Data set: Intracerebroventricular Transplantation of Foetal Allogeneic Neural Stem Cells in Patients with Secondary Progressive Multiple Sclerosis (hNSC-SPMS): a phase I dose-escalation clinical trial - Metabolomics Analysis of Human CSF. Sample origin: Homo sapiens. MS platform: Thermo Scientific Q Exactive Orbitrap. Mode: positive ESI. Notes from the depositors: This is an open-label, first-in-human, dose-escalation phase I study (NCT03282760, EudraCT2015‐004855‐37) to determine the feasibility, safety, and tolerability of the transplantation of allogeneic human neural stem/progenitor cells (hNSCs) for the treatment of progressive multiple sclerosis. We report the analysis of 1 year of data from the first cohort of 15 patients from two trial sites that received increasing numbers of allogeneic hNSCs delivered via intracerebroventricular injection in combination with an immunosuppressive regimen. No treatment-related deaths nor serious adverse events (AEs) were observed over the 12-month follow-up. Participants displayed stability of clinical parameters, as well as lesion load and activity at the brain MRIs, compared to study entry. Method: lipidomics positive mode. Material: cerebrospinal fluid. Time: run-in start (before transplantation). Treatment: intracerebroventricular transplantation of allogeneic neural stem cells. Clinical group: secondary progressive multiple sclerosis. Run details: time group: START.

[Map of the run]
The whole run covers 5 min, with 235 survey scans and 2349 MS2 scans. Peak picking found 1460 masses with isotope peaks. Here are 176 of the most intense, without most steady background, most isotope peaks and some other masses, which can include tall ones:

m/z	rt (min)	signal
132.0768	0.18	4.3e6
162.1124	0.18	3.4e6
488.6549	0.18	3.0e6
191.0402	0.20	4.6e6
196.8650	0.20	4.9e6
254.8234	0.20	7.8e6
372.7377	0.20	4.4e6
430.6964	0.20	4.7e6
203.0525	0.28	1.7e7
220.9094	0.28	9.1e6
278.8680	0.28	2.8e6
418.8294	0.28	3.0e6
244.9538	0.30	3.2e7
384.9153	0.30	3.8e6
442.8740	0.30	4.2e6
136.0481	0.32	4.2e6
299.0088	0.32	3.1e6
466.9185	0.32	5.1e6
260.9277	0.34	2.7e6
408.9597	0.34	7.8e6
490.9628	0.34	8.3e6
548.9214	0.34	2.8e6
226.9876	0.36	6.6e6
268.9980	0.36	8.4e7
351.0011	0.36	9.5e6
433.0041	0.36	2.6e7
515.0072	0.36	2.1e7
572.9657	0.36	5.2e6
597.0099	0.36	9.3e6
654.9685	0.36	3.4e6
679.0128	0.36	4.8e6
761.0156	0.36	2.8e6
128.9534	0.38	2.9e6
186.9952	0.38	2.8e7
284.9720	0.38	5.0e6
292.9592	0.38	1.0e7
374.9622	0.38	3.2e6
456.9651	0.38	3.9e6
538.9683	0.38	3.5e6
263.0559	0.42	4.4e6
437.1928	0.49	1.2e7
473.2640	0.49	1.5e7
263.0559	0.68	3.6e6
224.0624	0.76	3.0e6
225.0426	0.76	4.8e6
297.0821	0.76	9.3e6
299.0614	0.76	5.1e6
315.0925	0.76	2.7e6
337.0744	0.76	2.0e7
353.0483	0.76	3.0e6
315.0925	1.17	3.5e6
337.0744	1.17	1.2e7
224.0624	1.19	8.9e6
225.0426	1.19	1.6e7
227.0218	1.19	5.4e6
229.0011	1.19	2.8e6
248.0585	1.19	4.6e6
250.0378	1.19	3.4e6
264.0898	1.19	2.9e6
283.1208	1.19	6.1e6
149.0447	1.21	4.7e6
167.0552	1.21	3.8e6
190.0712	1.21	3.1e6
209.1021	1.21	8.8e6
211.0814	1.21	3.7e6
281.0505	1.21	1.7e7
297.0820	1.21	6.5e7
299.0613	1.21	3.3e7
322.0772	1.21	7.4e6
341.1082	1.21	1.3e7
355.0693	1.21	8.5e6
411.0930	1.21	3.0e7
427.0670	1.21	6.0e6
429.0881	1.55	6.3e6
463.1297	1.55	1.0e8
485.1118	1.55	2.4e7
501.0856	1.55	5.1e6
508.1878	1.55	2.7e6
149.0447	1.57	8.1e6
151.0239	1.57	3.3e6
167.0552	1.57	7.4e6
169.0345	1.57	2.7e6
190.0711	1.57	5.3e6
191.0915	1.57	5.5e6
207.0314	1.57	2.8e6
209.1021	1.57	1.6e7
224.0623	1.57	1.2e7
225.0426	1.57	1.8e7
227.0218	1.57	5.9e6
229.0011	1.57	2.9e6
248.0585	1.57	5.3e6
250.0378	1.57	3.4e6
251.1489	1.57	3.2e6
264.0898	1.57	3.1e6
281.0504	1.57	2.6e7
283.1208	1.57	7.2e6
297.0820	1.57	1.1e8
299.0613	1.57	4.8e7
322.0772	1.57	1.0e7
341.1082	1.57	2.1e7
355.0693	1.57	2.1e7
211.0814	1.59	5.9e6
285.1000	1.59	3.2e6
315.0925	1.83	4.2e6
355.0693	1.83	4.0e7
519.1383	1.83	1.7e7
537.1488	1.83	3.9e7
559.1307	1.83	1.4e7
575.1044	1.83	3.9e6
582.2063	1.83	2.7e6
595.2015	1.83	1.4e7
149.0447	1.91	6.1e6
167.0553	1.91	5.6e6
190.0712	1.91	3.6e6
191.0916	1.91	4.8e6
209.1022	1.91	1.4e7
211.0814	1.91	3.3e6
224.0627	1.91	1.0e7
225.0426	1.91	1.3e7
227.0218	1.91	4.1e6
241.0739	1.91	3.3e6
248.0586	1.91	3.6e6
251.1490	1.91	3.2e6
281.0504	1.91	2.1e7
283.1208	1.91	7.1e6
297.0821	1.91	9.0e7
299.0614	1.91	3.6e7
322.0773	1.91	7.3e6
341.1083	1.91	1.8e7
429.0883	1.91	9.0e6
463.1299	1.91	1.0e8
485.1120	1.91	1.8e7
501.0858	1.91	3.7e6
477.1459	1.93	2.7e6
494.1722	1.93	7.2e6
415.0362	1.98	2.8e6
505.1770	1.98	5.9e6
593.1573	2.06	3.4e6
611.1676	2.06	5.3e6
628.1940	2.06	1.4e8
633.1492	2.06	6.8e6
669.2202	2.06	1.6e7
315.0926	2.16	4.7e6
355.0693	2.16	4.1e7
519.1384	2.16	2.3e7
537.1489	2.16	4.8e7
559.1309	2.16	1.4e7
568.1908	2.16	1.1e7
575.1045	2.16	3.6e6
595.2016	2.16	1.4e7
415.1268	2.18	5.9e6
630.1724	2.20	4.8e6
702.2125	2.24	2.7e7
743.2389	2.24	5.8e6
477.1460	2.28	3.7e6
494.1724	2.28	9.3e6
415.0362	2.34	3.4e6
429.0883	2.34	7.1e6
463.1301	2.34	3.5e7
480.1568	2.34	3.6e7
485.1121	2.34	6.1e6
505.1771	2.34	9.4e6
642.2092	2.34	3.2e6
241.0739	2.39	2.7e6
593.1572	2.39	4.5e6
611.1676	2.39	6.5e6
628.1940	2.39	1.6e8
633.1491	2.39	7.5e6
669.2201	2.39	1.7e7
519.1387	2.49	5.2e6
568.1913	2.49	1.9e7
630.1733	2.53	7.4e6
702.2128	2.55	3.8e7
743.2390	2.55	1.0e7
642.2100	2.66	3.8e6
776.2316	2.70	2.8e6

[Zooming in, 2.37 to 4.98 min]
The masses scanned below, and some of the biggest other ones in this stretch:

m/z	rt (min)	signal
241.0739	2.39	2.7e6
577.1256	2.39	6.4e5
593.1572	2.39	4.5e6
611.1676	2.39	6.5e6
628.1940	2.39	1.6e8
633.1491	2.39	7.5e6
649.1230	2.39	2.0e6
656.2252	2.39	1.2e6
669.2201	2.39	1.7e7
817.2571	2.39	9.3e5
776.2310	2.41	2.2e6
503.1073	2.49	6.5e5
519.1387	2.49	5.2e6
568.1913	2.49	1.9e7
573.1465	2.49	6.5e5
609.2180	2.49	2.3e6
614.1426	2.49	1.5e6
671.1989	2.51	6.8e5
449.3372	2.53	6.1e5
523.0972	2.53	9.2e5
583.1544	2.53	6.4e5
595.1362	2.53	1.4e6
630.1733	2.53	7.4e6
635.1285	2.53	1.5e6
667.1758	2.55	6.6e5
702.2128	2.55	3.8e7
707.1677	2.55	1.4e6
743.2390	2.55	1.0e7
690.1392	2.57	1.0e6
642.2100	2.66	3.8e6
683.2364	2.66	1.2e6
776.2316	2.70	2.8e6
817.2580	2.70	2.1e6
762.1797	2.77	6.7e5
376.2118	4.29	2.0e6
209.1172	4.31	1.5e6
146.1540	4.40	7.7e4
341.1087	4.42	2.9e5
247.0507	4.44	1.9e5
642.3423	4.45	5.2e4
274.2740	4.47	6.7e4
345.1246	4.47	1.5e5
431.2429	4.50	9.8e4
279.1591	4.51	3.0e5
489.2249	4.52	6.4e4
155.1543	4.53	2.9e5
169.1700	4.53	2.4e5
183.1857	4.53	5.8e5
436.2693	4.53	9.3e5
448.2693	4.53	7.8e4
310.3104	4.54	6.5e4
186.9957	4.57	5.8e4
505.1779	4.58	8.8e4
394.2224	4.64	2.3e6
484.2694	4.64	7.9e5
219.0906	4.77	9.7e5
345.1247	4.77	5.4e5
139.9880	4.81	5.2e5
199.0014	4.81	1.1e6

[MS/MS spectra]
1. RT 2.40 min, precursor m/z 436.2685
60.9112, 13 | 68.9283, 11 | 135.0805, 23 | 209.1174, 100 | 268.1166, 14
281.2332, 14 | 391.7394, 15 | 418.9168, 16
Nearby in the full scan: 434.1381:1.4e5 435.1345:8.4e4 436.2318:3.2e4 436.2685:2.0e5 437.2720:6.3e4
[M+NH4]+ of C24H34O6, probably CC(C)OCC(O)COc1ccc(C(C)(C)c2ccc(OCC(O)CO)cc2)cc1. Confidence 0.73. Likely class: Benzene and substituted derivatives. A better scan would help confirm this.
Candidates for C24H34O6 [M+NH4]+, with the chance of each:
- CC(C)OCC(O)COc1ccc(C(C)(C)c2ccc(OCC(O)CO)cc2)cc1 73%
- not listed 27%
Peak assignments:
- 209.1174 C12H17O3+
- 135.0805 C9H11O+

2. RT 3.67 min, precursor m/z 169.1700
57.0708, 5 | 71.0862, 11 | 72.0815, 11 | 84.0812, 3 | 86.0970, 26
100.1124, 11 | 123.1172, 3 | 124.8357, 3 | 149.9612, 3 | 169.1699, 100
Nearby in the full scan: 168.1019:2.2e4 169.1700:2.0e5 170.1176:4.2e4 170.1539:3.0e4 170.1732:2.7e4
Ion formula C10H21N2+; adduct and structure open. Confidence 0.99.
Peak assignments:
- 169.1699 C10H21N2+ precursor
- 123.1172 C9H15+ loss of CH6N2
- 100.1124 C6H14N+ loss of C4H7N
- 86.0970 C5H12N+ loss of C5H9N
- 84.0812 C5H10N+ loss of C5H11N
- 72.0815 C4H10N+ loss of C6H11N
- 71.0862 C5H11+ loss of C5H10N2
- 57.0708 C4H9+ loss of C6H12N2

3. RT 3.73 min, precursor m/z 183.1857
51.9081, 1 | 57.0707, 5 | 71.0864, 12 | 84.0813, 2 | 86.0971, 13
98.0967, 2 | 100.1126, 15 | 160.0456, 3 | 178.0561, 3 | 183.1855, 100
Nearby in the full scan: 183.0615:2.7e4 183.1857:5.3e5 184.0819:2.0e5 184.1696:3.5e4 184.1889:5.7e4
Ion formula C11H23N2+; adduct and structure open. Confidence 0.99.
Peak assignments:
- 183.1855 C11H23N2+ precursor
- 100.1126 C6H14N+ loss of C5H9N
- 98.0967 C6H12N+ loss of C5H11N
- 86.0971 C5H12N+ loss of C6H11N
- 84.0813 C5H10N+ loss of C6H13N
- 71.0864 C5H11+ loss of C6H12N2
- 57.0707 C4H9+ loss of C7H14N2

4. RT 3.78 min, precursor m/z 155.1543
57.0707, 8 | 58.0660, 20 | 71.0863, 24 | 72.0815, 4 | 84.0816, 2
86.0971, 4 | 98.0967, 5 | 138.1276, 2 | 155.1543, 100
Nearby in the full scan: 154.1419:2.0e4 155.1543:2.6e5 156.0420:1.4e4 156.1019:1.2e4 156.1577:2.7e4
Ion C9H19N2+, likely [M+H]+ of C9H18N2; structure open. Confidence 0.74.
Peak assignments:
- 155.1543 C9H19N2+ precursor
- 138.1276 C9H16N+ loss of NH3
- 98.0967 C6H12N+ loss of C3H7N
- 86.0971 C5H12N+ loss of C4H7N
- 84.0816 C5H10N+ loss of C4H9N
- 72.0815 C4H10N+ loss of C5H9N
- 71.0863 C5H11+ loss of C4H8N2
- 58.0660 C3H8N+ loss of C6H11N
- 57.0707 C4H9+ loss of C5H10N2

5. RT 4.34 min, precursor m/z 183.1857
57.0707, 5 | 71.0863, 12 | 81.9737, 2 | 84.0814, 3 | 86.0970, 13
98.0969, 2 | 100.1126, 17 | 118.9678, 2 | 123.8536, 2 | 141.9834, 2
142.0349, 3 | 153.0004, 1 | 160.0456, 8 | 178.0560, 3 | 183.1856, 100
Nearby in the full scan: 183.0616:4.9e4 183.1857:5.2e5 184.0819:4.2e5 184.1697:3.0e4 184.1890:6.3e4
Ion formula C11H23N2+; adduct and structure open. Confidence 0.99.
Peak assignments:
- 183.1856 C11H23N2+ precursor
- 100.1126 C6H14N+ loss of C5H9N
- 98.0969 C6H12N+ loss of C5H11N
- 86.0970 C5H12N+ loss of C6H11N
- 84.0814 C5H10N+ loss of C6H13N
- 71.0863 C5H11+ loss of C6H12N2
- 57.0707 C4H9+ loss of C7H14N2

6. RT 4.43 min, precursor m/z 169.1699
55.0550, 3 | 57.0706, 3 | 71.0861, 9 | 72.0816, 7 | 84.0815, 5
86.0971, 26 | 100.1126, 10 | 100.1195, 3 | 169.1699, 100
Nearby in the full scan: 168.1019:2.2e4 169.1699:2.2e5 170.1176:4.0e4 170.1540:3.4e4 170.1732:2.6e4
Ion formula C10H21N2+; adduct and structure open. Confidence 0.99.
Peak assignments:
- 169.1699 C10H21N2+ precursor
- 100.1126 C6H14N+ loss of C4H7N
- 86.0971 C5H12N+ loss of C5H9N
- 84.0815 C5H10N+ loss of C5H11N
- 72.0816 C4H10N+ loss of C6H11N
- 71.0861 C5H11+ loss of C5H10N2
- 57.0706 C4H9+ loss of C6H12N2
- 55.0550 C4H7+ loss of C6H14N2

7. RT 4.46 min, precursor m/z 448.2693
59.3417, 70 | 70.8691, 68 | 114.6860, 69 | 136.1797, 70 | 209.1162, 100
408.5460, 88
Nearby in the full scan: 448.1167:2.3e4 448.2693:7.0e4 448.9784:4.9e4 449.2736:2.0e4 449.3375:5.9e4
Ion formula C25H38NO6+; adduct and structure open. A better scan would help confirm this. Some main peaks are unassigned, so the spectrum may be mixed.

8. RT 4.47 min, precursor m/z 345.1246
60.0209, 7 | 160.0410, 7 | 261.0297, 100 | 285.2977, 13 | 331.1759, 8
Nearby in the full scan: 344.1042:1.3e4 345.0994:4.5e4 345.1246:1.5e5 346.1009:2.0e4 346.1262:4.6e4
Tentative formulas, best first: C18H18FN2O4+, score 0.24. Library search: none.

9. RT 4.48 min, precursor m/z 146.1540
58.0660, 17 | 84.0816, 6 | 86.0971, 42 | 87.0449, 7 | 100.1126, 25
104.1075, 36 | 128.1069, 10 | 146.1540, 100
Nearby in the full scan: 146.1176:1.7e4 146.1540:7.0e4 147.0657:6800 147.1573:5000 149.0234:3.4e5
Ion C8H20NO+, likely [M+H]+ of C8H19NO; structure open. Confidence 0.89.
Peak assignments:
- 146.1540 C8H20NO+ precursor
- 104.1075 C5H14NO+ loss of C3H6
- 100.1126 C6H14N+ loss of C2H6O
- 86.0971 C5H12N+ loss of C3H8O
- 84.0816 C5H10N+
- 58.0660 C3H8N+ loss of C5H12O

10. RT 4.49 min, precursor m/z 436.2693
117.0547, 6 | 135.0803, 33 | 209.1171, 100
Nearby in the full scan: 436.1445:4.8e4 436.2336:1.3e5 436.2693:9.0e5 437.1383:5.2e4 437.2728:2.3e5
[M+NH4]+ of C24H34O6, probably CC(C)OCC(O)COc1ccc(C(C)(C)c2ccc(OCC(O)CO)cc2)cc1. Confidence 0.78. Likely class: Benzene and substituted derivatives.
Candidates for C24H34O6 [M+NH4]+, with the chance of each:
- CC(C)OCC(O)COc1ccc(C(C)(C)c2ccc(OCC(O)CO)cc2)cc1 78%
- not listed 22%
Peak assignments:
- 209.1171 C12H17O3+
- 135.0803 C9H11O+
- 117.0547 C5H9O3+

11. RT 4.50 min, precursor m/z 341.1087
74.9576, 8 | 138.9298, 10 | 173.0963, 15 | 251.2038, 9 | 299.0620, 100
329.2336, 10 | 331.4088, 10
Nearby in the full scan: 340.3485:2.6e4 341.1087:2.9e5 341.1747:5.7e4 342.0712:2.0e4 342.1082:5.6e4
Reads as siloxane background ion. A better scan would help confirm this. Confidence 0.93.

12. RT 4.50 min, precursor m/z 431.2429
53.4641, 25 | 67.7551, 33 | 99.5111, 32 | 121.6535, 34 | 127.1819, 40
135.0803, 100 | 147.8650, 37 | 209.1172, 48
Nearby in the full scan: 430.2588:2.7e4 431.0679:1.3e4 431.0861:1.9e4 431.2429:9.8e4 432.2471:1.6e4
Ion formula probably C25H35O6+. Some main peaks are unassigned, so the spectrum may be mixed.

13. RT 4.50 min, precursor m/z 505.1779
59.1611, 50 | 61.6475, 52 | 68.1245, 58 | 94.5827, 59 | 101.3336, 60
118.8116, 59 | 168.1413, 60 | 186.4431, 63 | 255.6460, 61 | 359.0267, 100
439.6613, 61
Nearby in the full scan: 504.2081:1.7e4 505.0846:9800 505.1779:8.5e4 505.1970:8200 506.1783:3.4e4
Reads as siloxane background ion. A better scan would help confirm this. Confidence 0.93.

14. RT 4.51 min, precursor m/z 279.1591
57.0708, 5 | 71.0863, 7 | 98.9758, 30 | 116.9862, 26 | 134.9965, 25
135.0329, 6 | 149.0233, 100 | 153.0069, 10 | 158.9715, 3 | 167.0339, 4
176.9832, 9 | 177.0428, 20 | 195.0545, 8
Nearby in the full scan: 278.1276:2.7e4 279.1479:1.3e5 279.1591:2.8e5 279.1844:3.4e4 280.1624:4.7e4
Tentatively MEHP, CCCCC(CC)COC(=O)c1ccccc1C(=O)O (C16H22O4, [M+H]+). Some main peaks are unassigned, so the spectrum may be mixed.

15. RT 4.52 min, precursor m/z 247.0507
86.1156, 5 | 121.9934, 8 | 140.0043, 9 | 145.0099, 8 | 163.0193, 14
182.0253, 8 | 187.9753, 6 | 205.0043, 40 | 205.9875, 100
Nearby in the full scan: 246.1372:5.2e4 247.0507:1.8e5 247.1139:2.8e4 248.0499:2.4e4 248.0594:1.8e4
Reads as metal adduct ion. Confidence 0.59.

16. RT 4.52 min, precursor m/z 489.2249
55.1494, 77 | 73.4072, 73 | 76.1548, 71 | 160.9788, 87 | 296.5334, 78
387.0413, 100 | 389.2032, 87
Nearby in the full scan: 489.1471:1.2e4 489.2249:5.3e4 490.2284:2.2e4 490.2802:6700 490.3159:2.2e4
Ion formula C28H34NaO6+; adduct and structure open. This ion alone may not settle the call. Some main peaks are unassigned, so the spectrum may be mixed.

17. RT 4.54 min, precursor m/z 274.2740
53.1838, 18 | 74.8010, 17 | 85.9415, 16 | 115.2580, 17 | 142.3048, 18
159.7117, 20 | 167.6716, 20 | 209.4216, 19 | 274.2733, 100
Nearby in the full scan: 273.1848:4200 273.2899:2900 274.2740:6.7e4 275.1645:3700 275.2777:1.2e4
Ion formula probably C16H36NO2+. A better scan would help confirm this. Some main peaks are unassigned, so the spectrum may be mixed.

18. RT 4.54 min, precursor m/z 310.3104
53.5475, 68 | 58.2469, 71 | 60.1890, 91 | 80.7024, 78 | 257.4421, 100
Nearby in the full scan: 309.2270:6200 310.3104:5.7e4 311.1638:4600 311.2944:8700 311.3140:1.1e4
Ion formula C20H40NO+; adduct and structure open. A better scan would help confirm this. Some main peaks are unassigned, so the spectrum may be mixed.

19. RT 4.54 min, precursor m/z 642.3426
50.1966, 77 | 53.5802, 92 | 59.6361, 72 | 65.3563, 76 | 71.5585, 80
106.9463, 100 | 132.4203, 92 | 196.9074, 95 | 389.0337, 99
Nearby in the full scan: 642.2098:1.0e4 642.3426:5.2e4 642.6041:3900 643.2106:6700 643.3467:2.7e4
Ion formula probably C39H48NO7+. A better scan would help confirm this. Some main peaks are unassigned, so the spectrum may be mixed.

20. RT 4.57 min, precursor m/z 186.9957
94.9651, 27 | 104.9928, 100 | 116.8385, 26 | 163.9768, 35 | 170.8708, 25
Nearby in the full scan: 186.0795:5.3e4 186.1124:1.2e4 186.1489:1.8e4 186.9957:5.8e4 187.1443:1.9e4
Reads as inorganic or metal-containing ion. Confidence 0.65.

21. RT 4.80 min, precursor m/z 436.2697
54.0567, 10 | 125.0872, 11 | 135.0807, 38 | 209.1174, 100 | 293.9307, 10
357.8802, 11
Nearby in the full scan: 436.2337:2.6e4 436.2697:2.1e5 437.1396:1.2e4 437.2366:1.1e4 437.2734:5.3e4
Ion formula probably C24H38NO6+. Confidence 0.68.
Peak assignments:
- 209.1174 C12H17O3+
- 135.0807 C9H11O+

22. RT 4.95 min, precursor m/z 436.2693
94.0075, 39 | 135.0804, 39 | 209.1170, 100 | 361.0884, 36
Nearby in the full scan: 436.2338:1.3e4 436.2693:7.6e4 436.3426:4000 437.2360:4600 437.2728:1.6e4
Ion formula probably C24H38NO6+. Confidence 0.52.
Peak assignments:
- 209.1170 C12H17O3+
- 135.0804 C9H11O+

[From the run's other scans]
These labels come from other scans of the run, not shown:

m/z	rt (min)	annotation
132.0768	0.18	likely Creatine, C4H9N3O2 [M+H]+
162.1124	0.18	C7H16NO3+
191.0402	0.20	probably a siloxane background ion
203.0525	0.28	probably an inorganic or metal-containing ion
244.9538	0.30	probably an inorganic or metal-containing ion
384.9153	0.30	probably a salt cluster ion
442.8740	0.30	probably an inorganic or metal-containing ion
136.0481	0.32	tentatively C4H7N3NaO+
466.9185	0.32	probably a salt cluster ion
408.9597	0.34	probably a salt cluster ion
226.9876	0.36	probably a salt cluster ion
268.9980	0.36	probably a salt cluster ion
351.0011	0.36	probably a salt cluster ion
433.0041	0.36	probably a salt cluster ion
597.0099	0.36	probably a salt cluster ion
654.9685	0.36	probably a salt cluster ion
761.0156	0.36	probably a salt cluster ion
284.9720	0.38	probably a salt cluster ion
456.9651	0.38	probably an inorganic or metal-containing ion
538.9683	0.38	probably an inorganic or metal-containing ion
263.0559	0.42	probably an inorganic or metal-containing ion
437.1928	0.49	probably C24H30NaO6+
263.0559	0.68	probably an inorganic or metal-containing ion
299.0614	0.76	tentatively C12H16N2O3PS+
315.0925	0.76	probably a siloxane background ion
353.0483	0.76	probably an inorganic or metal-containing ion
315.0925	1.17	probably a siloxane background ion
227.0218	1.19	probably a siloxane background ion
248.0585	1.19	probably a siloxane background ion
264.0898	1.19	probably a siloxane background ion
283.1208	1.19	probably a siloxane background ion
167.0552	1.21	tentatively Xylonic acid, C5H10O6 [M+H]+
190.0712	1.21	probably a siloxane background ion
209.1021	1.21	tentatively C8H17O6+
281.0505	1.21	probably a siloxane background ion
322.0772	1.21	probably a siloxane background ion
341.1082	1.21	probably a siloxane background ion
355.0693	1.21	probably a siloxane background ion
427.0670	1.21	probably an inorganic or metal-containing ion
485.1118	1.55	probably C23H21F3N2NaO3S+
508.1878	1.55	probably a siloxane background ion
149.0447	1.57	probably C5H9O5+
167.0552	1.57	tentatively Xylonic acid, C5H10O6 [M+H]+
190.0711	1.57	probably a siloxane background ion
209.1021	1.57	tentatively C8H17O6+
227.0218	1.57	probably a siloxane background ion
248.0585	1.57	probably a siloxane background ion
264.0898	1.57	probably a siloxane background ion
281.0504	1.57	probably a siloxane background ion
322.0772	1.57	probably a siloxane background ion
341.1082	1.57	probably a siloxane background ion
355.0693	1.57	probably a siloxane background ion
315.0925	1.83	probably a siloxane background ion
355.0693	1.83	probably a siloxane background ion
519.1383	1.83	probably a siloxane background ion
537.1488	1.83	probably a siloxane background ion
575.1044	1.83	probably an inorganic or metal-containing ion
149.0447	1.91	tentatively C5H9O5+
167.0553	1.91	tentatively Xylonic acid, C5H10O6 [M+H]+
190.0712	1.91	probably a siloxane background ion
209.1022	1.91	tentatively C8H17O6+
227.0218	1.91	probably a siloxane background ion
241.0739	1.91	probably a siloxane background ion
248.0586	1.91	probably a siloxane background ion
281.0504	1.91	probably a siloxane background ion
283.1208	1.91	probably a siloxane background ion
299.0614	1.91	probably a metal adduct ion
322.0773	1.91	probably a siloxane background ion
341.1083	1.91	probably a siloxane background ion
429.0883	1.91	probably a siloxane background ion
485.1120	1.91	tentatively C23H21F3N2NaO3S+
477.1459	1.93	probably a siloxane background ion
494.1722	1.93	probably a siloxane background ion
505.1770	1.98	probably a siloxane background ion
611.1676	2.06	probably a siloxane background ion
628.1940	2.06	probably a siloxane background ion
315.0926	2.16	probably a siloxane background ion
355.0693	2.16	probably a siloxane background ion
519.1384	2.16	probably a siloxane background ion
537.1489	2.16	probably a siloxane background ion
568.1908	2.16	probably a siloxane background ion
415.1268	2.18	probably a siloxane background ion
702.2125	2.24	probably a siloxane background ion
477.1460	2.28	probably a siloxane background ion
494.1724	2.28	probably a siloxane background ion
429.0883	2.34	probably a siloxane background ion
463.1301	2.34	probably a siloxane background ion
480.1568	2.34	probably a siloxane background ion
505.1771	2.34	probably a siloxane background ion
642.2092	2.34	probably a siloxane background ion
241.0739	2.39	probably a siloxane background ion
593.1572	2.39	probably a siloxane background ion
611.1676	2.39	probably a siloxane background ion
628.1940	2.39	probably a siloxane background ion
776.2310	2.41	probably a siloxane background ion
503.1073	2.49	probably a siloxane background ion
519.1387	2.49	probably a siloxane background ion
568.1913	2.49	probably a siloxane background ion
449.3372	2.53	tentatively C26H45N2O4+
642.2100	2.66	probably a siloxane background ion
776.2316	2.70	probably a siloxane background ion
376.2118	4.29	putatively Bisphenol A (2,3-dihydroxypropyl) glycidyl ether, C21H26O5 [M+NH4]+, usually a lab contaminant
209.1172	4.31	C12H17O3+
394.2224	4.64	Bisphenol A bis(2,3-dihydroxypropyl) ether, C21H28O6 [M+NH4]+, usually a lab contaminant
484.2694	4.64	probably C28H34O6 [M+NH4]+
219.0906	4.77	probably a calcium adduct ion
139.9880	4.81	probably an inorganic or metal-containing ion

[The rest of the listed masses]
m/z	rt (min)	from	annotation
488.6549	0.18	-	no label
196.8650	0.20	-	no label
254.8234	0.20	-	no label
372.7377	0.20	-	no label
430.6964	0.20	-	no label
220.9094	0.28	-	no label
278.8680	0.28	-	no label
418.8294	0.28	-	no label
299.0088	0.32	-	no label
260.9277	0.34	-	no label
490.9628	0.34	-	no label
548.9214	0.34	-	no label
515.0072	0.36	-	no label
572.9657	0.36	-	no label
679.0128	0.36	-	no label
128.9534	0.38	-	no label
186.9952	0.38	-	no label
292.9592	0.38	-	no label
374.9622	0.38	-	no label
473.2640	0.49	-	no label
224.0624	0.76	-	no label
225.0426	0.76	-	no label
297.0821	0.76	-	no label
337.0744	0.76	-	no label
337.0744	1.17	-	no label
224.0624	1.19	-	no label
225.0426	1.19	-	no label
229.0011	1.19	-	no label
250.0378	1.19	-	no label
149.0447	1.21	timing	probably [M+H-H2O]+ of the molecule that gives 167.0552 (tentatively Xylonic acid)
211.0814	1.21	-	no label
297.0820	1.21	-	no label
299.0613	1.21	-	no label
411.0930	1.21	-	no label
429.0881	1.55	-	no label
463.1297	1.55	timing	probably [M+H]+ of the molecule that gives 485.1118 (C23H21F3N2O3S)
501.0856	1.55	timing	probably [M+K]+ of the molecule that gives 485.1118 (C23H21F3N2O3S)
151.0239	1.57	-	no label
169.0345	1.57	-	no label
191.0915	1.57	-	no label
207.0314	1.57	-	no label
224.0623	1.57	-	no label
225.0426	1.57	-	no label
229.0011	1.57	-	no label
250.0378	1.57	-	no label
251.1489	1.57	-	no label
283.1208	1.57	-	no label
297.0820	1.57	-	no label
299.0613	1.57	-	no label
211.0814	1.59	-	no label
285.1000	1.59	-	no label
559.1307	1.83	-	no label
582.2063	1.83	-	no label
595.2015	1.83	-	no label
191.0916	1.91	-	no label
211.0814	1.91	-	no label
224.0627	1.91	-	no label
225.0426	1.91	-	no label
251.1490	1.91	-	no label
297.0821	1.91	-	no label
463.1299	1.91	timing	probably [M+H]+ of the molecule that gives 485.1120 (tentatively C23H21F3N2O3S)
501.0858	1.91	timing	probably [M+K]+ of the molecule that gives 485.1120 (tentatively C23H21F3N2O3S)
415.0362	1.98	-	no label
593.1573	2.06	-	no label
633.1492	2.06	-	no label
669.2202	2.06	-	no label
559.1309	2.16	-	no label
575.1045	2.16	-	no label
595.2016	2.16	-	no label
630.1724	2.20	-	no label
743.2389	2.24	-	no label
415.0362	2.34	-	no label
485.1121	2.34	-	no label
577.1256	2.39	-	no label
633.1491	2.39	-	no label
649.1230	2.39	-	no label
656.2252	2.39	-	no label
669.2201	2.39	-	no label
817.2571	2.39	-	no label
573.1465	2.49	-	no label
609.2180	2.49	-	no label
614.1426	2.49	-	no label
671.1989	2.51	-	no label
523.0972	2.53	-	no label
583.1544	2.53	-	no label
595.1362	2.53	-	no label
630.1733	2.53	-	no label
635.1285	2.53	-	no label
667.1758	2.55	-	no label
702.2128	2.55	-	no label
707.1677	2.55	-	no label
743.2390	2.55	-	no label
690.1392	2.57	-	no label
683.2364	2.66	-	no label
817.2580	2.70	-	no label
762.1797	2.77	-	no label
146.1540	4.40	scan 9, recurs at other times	probably C8H19NO [M+H]+ (perhaps background, or a peak's tail)
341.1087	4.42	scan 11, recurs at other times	probably a siloxane background ion (perhaps background, or a peak's tail)
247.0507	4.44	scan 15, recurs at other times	probably a metal adduct ion (perhaps background, or a peak's tail)
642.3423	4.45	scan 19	tentatively C39H48NO7+ (the spectrum may be mixed)
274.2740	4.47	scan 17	tentatively C16H36NO2+ (the spectrum may be mixed)
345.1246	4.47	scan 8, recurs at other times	no label (perhaps background, or a peak's tail)
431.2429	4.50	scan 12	tentatively C25H35O6+ (the spectrum may be mixed)
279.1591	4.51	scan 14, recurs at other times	tentatively MEHP, C16H22O4 [M+H]+ (the spectrum may be mixed), usually a lab contaminant (perhaps background, or a peak's tail)
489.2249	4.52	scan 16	probably C28H34NaO6+ (the spectrum may be mixed)
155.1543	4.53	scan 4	probably C9H18N2 [M+H]+
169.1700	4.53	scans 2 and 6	C10H21N2+
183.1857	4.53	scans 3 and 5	C11H23N2+
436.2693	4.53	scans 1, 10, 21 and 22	likely CC(C)OCC(O)COc1ccc(C(C)(C)c2ccc(OCC(O)CO)cc2)cc1, C24H34O6 [M+NH4]+, usually a lab contaminant
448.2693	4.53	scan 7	probably C25H38NO6+ (the spectrum may be mixed)
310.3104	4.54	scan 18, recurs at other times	probably C20H40NO+ (the spectrum may be mixed) (perhaps background, or a peak's tail)
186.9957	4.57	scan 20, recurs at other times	probably an inorganic or metal-containing ion (perhaps background, or a peak's tail)
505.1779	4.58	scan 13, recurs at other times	probably a siloxane background ion (perhaps background, or a peak's tail)
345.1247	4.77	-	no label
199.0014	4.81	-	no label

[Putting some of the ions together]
- At 1.21 min, 2 masses probably come from one molecule, tentatively Xylonic acid (C5H10O6): 167.0552 [M+H]+ and 149.0447 [M+H-H2O]+.
- At 1.55 min, 3 masses probably come from one molecule, C23H21F3N2O3S: 485.1118 [M+Na]+, 463.1297 [M+H]+ and 501.0856 [M+K]+.
- At 1.91 min, 3 masses probably come from one molecule, C23H21F3N2O3S: 485.1120 [M+Na]+, 463.1299 [M+H]+ and 501.0858 [M+K]+.